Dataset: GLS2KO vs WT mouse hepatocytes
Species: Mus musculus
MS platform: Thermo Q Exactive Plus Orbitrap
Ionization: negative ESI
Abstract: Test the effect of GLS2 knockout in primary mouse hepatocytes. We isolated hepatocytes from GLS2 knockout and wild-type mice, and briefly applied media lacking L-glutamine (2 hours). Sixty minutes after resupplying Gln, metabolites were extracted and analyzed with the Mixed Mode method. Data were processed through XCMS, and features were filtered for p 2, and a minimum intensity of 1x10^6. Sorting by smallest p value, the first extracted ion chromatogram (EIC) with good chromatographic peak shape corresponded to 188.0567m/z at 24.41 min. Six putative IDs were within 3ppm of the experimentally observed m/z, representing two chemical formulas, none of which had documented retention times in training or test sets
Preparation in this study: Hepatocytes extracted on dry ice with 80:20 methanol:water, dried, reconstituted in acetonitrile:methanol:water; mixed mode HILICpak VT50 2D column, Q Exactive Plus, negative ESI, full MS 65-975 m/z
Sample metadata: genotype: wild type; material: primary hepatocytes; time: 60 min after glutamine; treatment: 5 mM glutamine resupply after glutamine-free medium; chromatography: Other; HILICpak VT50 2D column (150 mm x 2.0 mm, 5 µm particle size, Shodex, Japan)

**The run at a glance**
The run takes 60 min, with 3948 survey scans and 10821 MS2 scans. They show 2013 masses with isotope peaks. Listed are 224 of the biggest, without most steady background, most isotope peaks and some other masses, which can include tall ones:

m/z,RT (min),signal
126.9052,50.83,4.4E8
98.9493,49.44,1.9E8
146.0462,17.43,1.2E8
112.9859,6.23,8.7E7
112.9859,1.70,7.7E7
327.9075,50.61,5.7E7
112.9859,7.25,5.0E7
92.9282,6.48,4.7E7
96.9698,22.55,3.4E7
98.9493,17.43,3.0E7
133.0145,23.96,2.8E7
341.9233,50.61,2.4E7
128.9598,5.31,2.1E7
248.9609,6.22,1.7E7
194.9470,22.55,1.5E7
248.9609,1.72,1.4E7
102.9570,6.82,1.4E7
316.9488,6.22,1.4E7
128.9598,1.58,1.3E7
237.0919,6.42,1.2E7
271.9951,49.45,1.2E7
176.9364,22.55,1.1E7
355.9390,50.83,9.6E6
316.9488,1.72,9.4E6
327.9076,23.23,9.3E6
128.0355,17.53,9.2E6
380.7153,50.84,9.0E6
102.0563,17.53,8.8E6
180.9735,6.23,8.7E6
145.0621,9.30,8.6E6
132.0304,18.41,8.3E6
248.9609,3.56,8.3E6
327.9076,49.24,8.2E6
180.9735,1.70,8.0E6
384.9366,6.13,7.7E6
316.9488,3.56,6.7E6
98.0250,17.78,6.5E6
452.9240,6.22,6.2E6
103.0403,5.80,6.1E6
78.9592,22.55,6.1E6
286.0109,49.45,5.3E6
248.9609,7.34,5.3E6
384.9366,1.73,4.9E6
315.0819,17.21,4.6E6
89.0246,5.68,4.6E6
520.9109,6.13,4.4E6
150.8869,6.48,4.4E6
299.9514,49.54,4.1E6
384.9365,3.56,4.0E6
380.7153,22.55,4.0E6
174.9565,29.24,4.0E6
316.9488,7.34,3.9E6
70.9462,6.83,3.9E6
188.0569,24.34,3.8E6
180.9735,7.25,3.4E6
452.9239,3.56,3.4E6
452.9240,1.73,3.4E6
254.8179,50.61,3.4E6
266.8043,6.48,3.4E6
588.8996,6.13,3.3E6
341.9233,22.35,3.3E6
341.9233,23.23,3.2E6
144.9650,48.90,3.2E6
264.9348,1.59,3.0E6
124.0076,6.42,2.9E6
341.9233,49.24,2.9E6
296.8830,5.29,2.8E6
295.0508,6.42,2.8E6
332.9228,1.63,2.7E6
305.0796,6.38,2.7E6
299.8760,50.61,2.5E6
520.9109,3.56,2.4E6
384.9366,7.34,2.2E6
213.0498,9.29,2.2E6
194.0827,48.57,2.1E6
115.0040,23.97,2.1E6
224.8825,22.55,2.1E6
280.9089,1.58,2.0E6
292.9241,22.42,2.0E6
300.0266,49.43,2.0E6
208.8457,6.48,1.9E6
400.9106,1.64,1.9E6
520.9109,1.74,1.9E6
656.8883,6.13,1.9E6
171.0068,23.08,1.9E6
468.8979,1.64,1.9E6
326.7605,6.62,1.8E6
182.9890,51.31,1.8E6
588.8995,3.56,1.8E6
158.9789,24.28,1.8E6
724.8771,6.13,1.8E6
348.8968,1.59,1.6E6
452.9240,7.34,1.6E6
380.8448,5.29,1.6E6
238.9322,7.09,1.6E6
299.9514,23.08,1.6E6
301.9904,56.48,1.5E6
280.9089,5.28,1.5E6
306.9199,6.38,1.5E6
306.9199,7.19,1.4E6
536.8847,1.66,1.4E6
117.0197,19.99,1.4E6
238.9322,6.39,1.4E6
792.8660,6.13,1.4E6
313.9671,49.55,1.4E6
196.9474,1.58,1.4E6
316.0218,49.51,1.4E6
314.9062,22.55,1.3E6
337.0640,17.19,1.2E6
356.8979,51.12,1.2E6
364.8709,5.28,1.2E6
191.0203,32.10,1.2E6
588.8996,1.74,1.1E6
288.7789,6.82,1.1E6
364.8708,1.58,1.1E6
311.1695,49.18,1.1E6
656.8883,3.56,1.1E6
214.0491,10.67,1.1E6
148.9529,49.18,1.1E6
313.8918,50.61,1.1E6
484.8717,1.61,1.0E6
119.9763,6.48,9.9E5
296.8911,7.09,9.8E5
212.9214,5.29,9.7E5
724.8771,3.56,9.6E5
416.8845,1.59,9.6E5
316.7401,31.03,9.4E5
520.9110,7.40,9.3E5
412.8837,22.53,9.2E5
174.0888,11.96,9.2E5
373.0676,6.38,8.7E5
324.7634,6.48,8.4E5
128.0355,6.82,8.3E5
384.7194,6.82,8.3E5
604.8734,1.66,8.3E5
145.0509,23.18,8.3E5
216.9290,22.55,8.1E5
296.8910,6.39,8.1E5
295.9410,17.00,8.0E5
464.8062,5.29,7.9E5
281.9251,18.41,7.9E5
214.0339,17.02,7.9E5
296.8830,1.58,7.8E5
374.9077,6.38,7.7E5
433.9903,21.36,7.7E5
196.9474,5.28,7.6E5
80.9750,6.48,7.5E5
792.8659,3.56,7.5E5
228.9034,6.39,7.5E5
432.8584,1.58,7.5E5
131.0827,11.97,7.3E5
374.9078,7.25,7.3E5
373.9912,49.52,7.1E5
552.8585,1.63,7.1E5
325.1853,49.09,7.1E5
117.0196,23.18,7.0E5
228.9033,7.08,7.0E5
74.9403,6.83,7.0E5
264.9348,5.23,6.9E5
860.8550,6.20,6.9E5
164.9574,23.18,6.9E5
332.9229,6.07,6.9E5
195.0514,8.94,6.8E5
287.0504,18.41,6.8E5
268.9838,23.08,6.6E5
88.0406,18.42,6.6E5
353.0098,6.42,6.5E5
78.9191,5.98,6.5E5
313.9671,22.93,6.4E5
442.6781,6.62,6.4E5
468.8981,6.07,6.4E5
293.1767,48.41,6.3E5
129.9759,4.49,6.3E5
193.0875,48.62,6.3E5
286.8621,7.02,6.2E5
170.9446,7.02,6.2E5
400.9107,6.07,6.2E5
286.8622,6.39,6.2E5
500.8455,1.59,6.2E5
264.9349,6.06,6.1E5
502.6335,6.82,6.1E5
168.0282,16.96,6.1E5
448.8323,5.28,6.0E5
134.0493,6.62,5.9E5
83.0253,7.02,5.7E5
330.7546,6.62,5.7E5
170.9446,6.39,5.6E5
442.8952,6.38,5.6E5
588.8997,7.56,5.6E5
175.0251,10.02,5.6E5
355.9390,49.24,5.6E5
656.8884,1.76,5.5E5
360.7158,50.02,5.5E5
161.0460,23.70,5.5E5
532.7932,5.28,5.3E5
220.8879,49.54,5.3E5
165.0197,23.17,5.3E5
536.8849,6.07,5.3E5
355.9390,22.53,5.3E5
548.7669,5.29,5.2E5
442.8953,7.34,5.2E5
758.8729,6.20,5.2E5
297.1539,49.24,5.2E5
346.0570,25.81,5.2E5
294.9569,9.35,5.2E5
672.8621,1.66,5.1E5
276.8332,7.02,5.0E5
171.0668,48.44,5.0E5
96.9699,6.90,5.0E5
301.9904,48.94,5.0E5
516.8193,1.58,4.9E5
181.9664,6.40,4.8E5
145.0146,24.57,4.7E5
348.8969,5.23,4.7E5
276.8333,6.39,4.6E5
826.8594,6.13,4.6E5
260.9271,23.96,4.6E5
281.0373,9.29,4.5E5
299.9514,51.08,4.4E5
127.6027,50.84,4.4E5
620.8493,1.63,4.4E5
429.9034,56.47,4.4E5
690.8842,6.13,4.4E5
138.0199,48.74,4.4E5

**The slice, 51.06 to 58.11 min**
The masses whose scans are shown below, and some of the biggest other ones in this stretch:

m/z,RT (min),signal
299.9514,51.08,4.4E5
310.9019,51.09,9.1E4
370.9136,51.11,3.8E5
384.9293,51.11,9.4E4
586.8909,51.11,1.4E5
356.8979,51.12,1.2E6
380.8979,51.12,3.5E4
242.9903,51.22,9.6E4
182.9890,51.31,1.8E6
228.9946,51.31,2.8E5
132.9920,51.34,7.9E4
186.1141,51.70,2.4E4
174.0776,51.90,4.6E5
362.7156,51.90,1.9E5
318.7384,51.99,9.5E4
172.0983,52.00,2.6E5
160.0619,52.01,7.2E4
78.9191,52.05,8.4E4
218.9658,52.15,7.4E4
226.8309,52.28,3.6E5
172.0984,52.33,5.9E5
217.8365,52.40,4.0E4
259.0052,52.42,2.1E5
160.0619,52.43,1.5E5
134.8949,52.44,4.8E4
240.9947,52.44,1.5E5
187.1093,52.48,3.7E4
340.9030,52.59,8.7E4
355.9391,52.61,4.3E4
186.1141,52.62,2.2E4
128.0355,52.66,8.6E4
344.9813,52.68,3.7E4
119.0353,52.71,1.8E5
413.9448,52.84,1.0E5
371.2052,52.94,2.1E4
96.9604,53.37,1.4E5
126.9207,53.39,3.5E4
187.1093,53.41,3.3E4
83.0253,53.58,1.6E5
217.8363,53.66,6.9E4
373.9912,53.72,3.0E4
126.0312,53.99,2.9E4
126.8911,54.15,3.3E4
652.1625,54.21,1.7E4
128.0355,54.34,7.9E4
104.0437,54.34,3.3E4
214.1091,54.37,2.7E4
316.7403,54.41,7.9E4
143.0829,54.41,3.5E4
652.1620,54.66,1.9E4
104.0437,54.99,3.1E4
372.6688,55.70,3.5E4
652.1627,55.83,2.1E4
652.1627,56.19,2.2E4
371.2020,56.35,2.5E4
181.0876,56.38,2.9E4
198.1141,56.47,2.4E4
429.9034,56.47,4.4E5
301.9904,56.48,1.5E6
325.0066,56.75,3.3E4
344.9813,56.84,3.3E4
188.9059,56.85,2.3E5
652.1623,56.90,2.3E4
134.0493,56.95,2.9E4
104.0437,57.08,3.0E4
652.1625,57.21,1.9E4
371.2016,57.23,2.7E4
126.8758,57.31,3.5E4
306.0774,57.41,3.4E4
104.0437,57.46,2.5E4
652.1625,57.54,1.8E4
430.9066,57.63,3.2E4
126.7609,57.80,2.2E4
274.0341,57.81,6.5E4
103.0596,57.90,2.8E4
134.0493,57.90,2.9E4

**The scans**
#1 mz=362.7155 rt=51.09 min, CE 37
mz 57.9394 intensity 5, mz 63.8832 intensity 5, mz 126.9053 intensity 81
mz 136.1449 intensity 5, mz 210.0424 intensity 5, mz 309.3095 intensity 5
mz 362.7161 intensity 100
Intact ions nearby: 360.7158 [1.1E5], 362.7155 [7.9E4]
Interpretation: Reads as inorganic or metal-containing ion.

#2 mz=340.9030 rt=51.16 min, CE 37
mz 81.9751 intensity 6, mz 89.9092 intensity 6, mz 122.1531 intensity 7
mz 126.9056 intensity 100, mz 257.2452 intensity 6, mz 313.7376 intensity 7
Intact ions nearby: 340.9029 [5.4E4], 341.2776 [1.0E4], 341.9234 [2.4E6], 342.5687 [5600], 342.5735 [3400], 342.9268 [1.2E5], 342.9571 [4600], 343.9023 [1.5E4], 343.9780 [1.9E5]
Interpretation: Reads as inorganic or metal-containing ion.

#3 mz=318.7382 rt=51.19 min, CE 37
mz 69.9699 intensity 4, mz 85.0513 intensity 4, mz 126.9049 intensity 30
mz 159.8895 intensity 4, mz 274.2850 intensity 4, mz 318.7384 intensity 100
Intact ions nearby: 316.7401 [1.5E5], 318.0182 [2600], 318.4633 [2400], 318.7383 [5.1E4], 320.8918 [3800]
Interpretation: Reads as inorganic or metal-containing ion.

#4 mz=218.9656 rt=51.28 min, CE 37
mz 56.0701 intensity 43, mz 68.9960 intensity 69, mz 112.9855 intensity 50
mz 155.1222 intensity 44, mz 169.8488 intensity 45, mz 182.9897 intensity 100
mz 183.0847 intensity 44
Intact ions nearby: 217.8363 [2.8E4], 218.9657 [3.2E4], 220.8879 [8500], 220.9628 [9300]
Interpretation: Ion formula C3H2ClF6O2-; adduct and structure open. Another ion of the same compound would help confirm this.

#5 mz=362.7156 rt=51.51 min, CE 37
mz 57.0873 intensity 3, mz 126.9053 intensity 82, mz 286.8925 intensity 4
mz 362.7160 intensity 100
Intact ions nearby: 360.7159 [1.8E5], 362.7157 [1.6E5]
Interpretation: Reads as inorganic or metal-containing ion.

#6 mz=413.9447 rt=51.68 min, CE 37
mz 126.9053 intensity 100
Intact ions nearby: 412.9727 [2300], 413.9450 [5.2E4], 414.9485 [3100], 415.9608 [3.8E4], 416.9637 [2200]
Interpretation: Reads as inorganic or metal-containing ion.

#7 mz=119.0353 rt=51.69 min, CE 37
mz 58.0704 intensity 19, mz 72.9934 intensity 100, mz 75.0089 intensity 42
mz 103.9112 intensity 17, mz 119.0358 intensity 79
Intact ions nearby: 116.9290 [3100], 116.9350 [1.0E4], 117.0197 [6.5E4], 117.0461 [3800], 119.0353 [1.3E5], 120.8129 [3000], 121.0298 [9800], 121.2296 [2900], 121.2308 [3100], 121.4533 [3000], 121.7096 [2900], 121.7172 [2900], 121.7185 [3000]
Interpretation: Ion formula C4H7O4-; adduct and structure open.
Peaks: m/z 72.9934 C2HO3- (loss of C2H6O) | m/z 75.0089 C2H3O3- (loss of C2H4O) | m/z 119.0358 C4H7O4- (precursor)

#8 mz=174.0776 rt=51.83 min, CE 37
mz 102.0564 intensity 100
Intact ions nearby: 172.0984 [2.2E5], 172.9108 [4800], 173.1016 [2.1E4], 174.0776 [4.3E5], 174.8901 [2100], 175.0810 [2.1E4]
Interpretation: C7H12NO4-; most likely C7H13NO4 as [M-H]-. No structure assigned. Likely class: Carboxylic acids and derivatives.
Peaks: m/z 102.0564 C4H8NO2- (loss of C3H4O2)

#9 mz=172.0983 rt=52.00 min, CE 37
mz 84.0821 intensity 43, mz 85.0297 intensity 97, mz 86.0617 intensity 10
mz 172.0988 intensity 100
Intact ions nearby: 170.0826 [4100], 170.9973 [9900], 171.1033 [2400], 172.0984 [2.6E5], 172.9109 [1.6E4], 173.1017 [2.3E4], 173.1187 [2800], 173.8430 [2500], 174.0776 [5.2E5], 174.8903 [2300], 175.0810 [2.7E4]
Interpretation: C8H14NO3-; most likely C8H15NO3 as [M-H]-. No structure assigned.
Possible structures for C8H15NO3 [M-H]- (probability): CC(C)(C(=O)O)N1CCOCC1, p=0.33 | not listed, p=0.67
Peaks: m/z 84.0821 C5H10N- (loss of C3H4O3) | m/z 85.0297 C4H5O2- (loss of C4H9NO) | m/z 86.0617 C4H8NO- (loss of C4H6O2) | m/z 172.0988 C8H14NO3- (precursor)

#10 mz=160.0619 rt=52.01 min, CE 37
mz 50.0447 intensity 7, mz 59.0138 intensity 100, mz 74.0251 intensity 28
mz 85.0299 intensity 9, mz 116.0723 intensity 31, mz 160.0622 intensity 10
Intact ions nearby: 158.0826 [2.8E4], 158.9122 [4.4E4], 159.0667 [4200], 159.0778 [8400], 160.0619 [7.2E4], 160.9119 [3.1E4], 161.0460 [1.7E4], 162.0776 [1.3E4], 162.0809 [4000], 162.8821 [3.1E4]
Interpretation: C6H10NO4-; most likely C6H11NO4 as [M-H]-. No structure assigned.
Possible structures for C6H11NO4 [M-H]- (probability): 4-[acetyl(hydroxy)amino]butanoic acid, CC(=O)N(O)CCCC(=O)O, p=0.25 | not listed, p=0.75
Peaks: m/z 59.0138 C2H3O2- | m/z 74.0251 C2H4NO2- (loss of C4H6O2) | m/z 85.0299 C4H5O2- (loss of C2H5NO2) | m/z 116.0723 C5H10NO2- (loss of CO2) | m/z 160.0622 C6H10NO4- (precursor)

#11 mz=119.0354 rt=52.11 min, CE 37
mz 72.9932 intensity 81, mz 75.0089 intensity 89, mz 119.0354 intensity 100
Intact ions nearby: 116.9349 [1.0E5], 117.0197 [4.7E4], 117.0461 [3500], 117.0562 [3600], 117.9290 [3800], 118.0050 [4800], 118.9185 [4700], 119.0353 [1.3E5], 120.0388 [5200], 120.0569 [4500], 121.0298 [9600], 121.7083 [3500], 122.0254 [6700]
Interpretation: Ion formula C4H7O4-; adduct and structure open.
Peaks: m/z 72.9932 C2HO3- (loss of C2H6O) | m/z 75.0089 C2H3O3- (loss of C2H4O) | m/z 119.0354 C4H7O4- (precursor)

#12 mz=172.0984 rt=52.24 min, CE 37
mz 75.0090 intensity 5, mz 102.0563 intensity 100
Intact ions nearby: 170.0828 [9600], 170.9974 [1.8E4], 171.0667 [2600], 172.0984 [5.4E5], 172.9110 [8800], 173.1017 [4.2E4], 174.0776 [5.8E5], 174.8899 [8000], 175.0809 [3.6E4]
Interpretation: C8H14NO3-; most likely C8H15NO3 as [M-H]-. No structure assigned. Likely class: Carboxylic acids and derivatives.
Peaks: m/z 75.0090 C2H3O3- (loss of C6H11N) | m/z 102.0563 C4H8NO2- (loss of C4H6O)

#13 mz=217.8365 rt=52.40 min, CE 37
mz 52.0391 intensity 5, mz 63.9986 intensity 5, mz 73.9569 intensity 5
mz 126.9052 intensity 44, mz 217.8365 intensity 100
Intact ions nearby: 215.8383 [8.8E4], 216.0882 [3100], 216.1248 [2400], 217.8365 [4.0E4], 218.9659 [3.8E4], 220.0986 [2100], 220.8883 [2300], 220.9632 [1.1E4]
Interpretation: Reads as inorganic or metal-containing ion.

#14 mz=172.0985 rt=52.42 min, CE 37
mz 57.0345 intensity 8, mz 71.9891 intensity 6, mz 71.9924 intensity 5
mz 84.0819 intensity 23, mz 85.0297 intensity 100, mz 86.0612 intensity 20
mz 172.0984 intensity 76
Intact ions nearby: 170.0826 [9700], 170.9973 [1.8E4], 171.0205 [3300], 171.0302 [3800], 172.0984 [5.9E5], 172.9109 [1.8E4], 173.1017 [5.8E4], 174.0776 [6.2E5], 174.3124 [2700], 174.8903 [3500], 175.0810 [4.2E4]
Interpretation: Ion formula C8H14NO3-; adduct and structure open.
Peaks: m/z 57.0345 C3H5O- | m/z 84.0819 C5H10N- (loss of C3H4O3) | m/z 85.0297 C4H5O2- (loss of C4H9NO) | m/z 86.0612 C4H8NO- (loss of C4H6O2) | m/z 172.0984 C8H14NO3- (precursor)

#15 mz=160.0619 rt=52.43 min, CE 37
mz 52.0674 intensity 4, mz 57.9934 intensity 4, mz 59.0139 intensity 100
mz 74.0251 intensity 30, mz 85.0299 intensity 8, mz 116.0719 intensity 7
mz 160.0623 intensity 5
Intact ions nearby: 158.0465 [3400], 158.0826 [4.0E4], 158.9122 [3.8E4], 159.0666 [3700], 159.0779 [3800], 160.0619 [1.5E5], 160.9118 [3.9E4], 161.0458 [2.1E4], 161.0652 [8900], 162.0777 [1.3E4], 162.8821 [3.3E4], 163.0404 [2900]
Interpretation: C6H10NO4-; most likely C6H11NO4 as [M-H]-. No structure assigned.
Possible structures for C6H11NO4 [M-H]- (probability): 4-[acetyl(hydroxy)amino]butanoic acid, CC(=O)N(O)CCCC(=O)O, p=0.26 | not listed, p=0.74
Peaks: m/z 57.9934 CNO2- | m/z 59.0139 C2H3O2- | m/z 74.0251 C2H4NO2- (loss of C4H6O2) | m/z 85.0299 C4H5O2- (loss of C2H5NO2) | m/z 116.0719 C5H10NO2- (loss of CO2) | m/z 160.0623 C6H10NO4- (precursor)

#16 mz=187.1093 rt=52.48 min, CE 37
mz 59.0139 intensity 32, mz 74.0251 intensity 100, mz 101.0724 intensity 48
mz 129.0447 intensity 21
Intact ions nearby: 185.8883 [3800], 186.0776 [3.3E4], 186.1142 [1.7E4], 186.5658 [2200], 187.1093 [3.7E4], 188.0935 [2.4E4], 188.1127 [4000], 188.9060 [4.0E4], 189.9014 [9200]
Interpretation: C8H15N2O3-; most likely C8H16N2O3 as [M-H]-. No structure assigned. Likely class: Carboxylic acids and derivatives.
Peaks: m/z 59.0139 C2H3O2- | m/z 74.0251 C2H4NO2- | m/z 101.0724 C4H9N2O- (loss of C4H6O2)

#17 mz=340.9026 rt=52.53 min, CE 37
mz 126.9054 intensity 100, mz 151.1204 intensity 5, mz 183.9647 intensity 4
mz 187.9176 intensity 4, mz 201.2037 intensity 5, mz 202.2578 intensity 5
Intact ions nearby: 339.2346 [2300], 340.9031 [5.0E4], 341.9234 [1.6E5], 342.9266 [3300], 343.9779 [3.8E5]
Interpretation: Reads as inorganic or metal-containing ion.

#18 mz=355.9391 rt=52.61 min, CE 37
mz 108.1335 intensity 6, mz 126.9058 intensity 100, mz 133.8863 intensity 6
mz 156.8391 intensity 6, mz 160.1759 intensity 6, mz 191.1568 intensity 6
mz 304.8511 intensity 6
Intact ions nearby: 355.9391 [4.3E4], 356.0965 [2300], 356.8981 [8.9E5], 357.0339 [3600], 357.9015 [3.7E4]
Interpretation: Reads as inorganic or metal-containing ion.

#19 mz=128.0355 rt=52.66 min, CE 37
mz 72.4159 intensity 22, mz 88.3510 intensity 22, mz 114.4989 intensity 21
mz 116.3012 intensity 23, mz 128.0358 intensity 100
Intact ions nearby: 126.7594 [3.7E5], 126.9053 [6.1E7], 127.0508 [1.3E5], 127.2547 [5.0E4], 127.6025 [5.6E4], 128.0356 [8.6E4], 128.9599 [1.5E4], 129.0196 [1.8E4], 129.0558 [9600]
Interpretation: Ion formula probably C5H6NO3-. Another ion of the same compound would help confirm this.

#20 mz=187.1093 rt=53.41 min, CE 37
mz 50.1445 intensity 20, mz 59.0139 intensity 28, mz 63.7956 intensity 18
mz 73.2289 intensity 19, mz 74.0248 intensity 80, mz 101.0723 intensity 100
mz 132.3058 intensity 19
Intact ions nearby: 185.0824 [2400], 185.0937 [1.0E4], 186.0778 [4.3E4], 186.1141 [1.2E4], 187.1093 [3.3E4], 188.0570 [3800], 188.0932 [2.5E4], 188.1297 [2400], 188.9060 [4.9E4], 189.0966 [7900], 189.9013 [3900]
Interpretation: C8H15N2O3-; most likely C8H16N2O3 as [M-H]-. No structure assigned. Likely class: Carboxylic acids and derivatives.
Peaks: m/z 59.0139 C2H3O2- | m/z 74.0248 C2H4NO2- | m/z 101.0723 C4H9N2O- (loss of C4H6O2)

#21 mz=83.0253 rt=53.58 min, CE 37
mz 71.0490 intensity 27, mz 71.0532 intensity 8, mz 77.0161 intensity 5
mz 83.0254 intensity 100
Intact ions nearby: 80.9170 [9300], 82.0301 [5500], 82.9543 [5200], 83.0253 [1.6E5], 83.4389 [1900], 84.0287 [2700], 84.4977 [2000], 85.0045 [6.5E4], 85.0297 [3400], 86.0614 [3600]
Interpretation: Ion formula probably C3H3N2O-.

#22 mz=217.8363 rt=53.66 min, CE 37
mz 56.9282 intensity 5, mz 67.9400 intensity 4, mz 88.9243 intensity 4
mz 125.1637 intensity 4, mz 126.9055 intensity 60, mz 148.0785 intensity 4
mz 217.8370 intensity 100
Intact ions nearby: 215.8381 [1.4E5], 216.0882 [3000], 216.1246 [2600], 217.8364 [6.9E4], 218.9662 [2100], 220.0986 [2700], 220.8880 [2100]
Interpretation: Reads as inorganic or metal-containing ion.

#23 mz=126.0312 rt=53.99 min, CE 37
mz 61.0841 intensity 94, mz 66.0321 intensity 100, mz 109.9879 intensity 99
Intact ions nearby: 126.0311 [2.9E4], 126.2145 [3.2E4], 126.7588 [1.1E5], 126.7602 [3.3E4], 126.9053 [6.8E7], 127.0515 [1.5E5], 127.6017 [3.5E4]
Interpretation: Ion formula probably C4H4N3O2-. The spectrum may be mixed.

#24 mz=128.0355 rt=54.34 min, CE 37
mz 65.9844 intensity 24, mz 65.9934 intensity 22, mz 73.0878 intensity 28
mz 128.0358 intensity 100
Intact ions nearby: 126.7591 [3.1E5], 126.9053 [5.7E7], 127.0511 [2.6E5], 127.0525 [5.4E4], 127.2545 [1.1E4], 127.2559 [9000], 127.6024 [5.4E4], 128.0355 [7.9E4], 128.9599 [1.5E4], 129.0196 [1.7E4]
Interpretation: Ion formula probably C5H6NO3-.

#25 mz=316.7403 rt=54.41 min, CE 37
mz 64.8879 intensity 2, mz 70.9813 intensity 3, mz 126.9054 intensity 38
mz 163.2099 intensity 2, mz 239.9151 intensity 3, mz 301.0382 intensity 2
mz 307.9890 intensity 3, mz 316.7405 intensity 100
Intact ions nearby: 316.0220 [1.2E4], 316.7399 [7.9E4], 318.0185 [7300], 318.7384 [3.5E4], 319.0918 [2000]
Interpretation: Reads as inorganic or metal-containing ion.

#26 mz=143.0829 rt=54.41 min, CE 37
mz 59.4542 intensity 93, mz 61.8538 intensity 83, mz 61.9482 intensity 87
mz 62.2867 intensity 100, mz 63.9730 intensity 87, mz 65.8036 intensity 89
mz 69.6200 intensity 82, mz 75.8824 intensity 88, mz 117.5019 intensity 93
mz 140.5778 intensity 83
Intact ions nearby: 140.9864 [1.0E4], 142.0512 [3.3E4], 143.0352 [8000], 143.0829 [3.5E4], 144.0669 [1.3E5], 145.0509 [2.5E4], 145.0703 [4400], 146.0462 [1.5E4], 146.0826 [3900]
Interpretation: Ion formula probably C6H11N2O2-. Much of the strong signal is not assigned to this ion.

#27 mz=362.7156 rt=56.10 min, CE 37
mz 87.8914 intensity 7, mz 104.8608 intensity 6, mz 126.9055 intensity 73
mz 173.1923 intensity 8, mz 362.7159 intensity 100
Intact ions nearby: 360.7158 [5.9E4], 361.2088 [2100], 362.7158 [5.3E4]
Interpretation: Reads as inorganic or metal-containing ion.

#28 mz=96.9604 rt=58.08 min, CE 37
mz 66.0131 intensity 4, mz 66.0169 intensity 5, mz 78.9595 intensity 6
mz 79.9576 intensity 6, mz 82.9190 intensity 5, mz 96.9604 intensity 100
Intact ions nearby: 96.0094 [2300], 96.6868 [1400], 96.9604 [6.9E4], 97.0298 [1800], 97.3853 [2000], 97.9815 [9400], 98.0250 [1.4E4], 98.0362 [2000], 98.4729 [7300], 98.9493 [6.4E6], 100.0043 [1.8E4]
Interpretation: Reads as inorganic or metal-containing ion.

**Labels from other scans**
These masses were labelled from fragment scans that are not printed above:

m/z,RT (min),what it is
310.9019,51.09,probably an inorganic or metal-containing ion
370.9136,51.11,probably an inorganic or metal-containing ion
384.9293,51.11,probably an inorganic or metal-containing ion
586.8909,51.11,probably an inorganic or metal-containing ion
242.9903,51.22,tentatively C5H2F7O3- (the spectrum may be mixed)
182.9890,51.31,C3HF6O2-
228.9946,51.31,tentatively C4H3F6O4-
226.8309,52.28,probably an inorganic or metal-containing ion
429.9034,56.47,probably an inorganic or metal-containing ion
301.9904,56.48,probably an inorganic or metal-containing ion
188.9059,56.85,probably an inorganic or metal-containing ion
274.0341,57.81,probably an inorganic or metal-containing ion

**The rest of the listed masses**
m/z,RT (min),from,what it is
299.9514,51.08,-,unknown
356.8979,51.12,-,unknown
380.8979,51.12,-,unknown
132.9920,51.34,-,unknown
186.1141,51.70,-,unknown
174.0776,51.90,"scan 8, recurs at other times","probably C7H13NO4 [M-H]- (perhaps background, or a peak's tail)"
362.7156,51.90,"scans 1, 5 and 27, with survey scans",probably an isotope peak of 360.7159
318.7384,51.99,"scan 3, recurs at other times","probably an inorganic or metal-containing ion (perhaps background, or a peak's tail)"
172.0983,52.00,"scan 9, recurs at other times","probably C8H15NO3 [M-H]- (perhaps background, or a peak's tail)"
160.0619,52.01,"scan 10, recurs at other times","probably C6H11NO4 [M-H]- (perhaps background, or a peak's tail)"
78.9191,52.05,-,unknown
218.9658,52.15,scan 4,probably C3H2ClF6O2-
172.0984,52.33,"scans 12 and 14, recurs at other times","probably C8H15NO3 [M-H]- (perhaps background, or a peak's tail)"
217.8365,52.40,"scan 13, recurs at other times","probably an inorganic or metal-containing ion (perhaps background, or a peak's tail)"
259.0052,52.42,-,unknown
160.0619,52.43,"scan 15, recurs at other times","probably C6H11NO4 [M-H]- (perhaps background, or a peak's tail)"
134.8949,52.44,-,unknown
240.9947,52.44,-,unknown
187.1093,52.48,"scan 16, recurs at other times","probably C8H16N2O3 [M-H]- (perhaps background, or a peak's tail)"
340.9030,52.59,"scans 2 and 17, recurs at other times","probably an inorganic or metal-containing ion (perhaps background, or a peak's tail)"
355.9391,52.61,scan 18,probably an inorganic or metal-containing ion
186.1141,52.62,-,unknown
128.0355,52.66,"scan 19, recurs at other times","tentatively C5H6NO3- (perhaps background, or a peak's tail)"
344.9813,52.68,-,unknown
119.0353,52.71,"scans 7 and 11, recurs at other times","C4H7O4- (perhaps background, or a peak's tail)"
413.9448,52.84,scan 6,probably an inorganic or metal-containing ion
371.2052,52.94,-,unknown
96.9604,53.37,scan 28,probably an inorganic or metal-containing ion
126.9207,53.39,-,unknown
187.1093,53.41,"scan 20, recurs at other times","probably C8H16N2O3 [M-H]- (perhaps background, or a peak's tail)"
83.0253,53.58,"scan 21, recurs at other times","tentatively C3H3N2O- (perhaps background, or a peak's tail)"
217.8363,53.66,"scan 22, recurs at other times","probably an inorganic or metal-containing ion (perhaps background, or a peak's tail)"
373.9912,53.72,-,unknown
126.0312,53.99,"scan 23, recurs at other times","tentatively C4H4N3O2- (the spectrum may be mixed) (perhaps background, or a peak's tail)"
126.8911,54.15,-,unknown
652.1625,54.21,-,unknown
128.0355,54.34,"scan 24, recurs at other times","tentatively C5H6NO3- (perhaps background, or a peak's tail)"
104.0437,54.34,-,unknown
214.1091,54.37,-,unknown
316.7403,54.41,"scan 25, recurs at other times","probably an inorganic or metal-containing ion (perhaps background, or a peak's tail)"
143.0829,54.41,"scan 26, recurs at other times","tentatively C6H11N2O2- (the spectrum may be mixed) (perhaps background, or a peak's tail)"
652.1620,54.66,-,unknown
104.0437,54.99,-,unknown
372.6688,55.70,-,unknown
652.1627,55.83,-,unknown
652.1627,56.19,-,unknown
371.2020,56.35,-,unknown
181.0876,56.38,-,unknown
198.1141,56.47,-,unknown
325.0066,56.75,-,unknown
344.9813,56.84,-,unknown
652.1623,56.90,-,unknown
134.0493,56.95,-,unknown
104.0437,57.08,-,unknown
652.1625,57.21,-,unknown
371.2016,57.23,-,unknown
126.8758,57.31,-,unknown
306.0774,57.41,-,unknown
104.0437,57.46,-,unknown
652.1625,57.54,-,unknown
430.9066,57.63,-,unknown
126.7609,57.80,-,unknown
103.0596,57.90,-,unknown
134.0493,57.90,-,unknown